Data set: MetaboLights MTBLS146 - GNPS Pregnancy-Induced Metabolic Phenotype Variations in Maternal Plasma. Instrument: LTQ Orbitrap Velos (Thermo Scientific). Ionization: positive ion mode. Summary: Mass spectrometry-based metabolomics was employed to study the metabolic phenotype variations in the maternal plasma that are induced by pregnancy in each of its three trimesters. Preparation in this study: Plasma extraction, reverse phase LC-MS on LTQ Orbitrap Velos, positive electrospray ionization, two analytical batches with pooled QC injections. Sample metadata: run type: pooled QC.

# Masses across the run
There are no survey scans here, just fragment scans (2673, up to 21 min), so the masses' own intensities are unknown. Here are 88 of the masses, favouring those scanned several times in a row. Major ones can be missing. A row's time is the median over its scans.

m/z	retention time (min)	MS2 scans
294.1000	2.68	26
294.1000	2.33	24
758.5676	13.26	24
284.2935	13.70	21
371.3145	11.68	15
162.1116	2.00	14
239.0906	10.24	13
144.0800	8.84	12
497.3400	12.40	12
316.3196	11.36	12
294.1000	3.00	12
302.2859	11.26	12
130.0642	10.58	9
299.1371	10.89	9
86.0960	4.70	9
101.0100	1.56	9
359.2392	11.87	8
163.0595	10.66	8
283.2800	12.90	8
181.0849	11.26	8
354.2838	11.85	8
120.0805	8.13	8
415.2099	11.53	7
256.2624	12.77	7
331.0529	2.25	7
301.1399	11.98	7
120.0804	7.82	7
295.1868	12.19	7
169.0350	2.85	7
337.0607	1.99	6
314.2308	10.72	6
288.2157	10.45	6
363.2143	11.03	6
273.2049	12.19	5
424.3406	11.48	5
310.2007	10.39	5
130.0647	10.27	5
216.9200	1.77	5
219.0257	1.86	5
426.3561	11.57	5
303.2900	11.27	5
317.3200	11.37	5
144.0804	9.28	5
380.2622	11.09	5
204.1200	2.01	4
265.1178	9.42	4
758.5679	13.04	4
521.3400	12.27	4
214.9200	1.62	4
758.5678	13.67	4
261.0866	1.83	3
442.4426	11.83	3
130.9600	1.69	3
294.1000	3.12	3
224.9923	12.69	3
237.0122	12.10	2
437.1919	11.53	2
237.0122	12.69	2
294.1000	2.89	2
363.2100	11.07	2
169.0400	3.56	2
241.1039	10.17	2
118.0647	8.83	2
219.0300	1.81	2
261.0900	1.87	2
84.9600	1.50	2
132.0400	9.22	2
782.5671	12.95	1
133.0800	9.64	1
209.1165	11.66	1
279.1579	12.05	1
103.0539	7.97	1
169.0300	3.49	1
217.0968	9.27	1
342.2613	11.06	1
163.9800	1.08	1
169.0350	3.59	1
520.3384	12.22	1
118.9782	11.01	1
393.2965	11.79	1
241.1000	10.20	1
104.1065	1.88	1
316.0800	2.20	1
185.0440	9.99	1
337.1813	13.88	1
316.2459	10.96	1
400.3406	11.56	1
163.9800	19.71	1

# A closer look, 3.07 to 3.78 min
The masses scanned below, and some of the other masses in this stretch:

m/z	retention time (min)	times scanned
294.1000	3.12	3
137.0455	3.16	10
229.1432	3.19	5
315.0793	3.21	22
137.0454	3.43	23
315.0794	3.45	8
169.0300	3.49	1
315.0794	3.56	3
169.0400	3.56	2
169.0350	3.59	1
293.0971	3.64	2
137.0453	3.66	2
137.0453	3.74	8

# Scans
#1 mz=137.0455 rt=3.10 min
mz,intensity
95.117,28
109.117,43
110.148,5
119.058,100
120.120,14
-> Tentative composition C5H5N4O+. This scan alone may not settle the call. Some main peaks are unassigned, so the spectrum may be mixed.

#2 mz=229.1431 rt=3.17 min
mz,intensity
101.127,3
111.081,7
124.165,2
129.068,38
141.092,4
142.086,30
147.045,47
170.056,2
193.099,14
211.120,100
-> Tentative composition C12H21O4+. This scan alone may not settle the call. Some main peaks are unassigned, so the spectrum may be mixed.

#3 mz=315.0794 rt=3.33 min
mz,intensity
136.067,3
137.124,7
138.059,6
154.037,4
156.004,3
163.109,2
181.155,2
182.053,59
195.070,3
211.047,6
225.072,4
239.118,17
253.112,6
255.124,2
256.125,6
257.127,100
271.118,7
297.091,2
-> Composition C10H16N2NaO8+; not identified further. This scan alone may not settle the call. Some main peaks are unassigned, so the spectrum may be mixed.

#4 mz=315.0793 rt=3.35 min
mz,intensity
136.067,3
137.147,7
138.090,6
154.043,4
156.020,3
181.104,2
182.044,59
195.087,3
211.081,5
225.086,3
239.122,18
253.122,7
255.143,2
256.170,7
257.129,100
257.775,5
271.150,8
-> Composition C10H16N2NaO8+; not identified further. This scan alone may not settle the call. Some main peaks are unassigned, so the spectrum may be mixed.

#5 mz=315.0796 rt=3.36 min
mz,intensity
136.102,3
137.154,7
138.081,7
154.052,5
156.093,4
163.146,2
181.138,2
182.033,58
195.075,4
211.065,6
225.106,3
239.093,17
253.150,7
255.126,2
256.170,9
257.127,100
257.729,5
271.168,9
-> Tentative composition C10H16N2NaO8+. This scan alone may not settle the call. Some main peaks are unassigned, so the spectrum may be mixed.

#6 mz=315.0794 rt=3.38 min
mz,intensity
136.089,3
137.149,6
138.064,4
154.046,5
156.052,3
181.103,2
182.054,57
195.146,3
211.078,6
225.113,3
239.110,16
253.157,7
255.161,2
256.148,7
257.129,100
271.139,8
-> Tentative composition C10H16N2NaO8+. This scan alone may not settle the call. Some main peaks are unassigned, so the spectrum may be mixed.

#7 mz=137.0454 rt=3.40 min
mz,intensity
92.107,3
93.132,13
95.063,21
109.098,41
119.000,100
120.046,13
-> Tentative composition C5H5N4O+. This scan alone may not settle the call. Some main peaks are unassigned, so the spectrum may be mixed.

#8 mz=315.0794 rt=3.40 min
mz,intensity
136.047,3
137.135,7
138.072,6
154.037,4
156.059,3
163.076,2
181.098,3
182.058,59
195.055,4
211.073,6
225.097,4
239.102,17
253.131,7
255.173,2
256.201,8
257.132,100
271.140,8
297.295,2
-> Tentative composition C10H16N2NaO8+. This scan alone may not settle the call. Some main peaks are unassigned, so the spectrum may be mixed.

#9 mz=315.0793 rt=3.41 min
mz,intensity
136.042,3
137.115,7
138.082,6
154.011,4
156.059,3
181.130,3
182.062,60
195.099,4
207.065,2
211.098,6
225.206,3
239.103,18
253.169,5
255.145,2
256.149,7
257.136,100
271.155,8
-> Tentative composition C10H16N2NaO8+. This scan alone may not settle the call. Some main peaks are unassigned, so the spectrum may be mixed.

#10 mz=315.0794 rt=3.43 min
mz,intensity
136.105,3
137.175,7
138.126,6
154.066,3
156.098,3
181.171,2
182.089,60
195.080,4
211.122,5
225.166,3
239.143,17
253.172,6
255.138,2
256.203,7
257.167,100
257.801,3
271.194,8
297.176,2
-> Tentative composition C10H16N2NaO8+. This scan alone may not settle the call. Some main peaks are unassigned, so the spectrum may be mixed.

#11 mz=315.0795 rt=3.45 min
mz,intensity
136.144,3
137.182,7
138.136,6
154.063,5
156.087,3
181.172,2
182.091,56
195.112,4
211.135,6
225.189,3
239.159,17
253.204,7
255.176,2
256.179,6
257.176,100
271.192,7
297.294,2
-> Tentative composition C10H16N2NaO8+. This scan alone may not settle the call. Some main peaks are unassigned, so the spectrum may be mixed.

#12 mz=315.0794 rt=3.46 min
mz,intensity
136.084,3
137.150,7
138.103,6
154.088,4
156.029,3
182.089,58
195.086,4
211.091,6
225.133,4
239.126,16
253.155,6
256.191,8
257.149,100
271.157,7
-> Tentative composition C10H16N2NaO8+. This scan alone may not settle the call. Some main peaks are unassigned, so the spectrum may be mixed.

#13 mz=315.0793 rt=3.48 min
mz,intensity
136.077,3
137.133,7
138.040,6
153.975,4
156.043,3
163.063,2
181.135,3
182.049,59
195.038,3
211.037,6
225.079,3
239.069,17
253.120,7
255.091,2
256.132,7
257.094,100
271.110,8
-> Tentative composition C10H16N2NaO8+. This scan alone may not settle the call. Some main peaks are unassigned, so the spectrum may be mixed.

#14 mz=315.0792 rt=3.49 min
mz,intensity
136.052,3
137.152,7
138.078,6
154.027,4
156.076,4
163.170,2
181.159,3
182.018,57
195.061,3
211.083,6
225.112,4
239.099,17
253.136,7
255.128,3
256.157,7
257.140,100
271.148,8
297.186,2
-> Tentative composition C10H16N2NaO8+. This scan alone may not settle the call. Some main peaks are unassigned, so the spectrum may be mixed.

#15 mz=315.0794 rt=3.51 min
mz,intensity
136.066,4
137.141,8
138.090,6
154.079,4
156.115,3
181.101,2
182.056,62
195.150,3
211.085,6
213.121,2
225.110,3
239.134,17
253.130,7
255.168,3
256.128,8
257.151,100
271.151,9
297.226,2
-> Tentative composition C10H16N2NaO8+. This scan alone may not settle the call. Some main peaks are unassigned, so the spectrum may be mixed.

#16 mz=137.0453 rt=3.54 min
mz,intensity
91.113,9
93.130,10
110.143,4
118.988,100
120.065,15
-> Tentative composition C5H5N4O+. This scan alone may not settle the call. Some main peaks are unassigned, so the spectrum may be mixed.

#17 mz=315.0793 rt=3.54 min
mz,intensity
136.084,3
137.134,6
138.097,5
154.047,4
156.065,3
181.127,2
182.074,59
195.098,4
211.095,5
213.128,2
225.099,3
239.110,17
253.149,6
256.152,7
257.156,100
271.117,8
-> Tentative composition C10H16N2NaO8+. This scan alone may not settle the call. Some main peaks are unassigned, so the spectrum may be mixed.

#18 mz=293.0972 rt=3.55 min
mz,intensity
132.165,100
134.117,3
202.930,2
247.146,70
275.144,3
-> Reads as metal adduct ion. This scan alone may not settle the call.

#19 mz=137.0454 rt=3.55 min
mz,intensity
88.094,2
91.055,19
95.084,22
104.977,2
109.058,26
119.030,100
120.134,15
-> Tentative composition C5H5N4O+. Some main peaks are unassigned, so the spectrum may be mixed.

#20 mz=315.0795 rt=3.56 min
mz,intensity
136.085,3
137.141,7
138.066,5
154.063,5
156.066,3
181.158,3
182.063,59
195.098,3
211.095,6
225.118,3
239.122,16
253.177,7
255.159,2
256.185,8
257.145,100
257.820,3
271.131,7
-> Tentative composition C10H16N2NaO8+. This scan alone may not settle the call. Some main peaks are unassigned, so the spectrum may be mixed.

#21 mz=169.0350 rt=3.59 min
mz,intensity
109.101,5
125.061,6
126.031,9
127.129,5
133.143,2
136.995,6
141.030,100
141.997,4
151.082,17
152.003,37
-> Tentative composition C5H5N4O3+. This scan alone may not settle the call.

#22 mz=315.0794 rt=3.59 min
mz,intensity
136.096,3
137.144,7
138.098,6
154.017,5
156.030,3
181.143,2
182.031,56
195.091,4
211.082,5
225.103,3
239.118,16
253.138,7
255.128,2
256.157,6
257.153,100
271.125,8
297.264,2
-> Tentative composition C10H16N2NaO8+. This scan alone may not settle the call. Some main peaks are unassigned, so the spectrum may be mixed.

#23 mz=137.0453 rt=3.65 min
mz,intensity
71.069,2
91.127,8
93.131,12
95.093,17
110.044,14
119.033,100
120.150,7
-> Tentative composition C4H9O5+.
Peaks: 119.033 C4H7O4+ (H2O lost)

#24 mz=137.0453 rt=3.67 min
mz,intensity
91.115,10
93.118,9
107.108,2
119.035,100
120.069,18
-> Tentative composition C4H9O5+.
Peaks: 119.035 C4H7O4+ (H2O lost)

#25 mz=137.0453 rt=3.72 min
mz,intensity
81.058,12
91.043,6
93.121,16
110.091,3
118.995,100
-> Tentative composition C4H9O5+. This scan alone may not settle the call. Some main peaks are unassigned, so the spectrum may be mixed.

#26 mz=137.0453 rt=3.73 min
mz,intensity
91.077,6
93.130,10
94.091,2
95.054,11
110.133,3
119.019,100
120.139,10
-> Tentative composition C4H9O5+. This scan alone may not settle the call. Some main peaks are unassigned, so the spectrum may be mixed.

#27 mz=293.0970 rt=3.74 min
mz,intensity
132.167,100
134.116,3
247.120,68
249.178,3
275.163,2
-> Reads as metal adduct ion. This scan alone may not settle the call.

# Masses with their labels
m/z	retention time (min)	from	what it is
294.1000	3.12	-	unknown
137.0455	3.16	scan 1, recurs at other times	tentatively C5H5N4O+ (the spectrum may be mixed) (perhaps background, or a peak's tail)
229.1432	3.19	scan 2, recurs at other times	tentatively C12H21O4+ (the spectrum may be mixed) (perhaps background, or a peak's tail)
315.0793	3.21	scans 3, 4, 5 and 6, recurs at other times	probably C10H16N2NaO8+ (the spectrum may be mixed) (perhaps background, or a peak's tail)
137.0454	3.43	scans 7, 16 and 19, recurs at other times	tentatively C5H5N4O+ (the spectrum may be mixed) (perhaps background, or a peak's tail)
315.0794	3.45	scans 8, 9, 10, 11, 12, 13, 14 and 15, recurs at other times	tentatively C10H16N2NaO8+ (the spectrum may be mixed) (perhaps background, or a peak's tail)
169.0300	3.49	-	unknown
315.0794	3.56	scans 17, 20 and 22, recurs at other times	tentatively C10H16N2NaO8+ (the spectrum may be mixed) (perhaps background, or a peak's tail)
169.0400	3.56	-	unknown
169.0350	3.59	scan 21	tentatively C5H5N4O3+
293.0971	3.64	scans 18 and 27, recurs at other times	probably a metal adduct ion (perhaps background, or a peak's tail)
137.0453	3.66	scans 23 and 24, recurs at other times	tentatively C4H9O5+ (perhaps background, or a peak's tail)
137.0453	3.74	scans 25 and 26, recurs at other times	tentatively C4H9O5+ (the spectrum may be mixed) (perhaps background, or a peak's tail)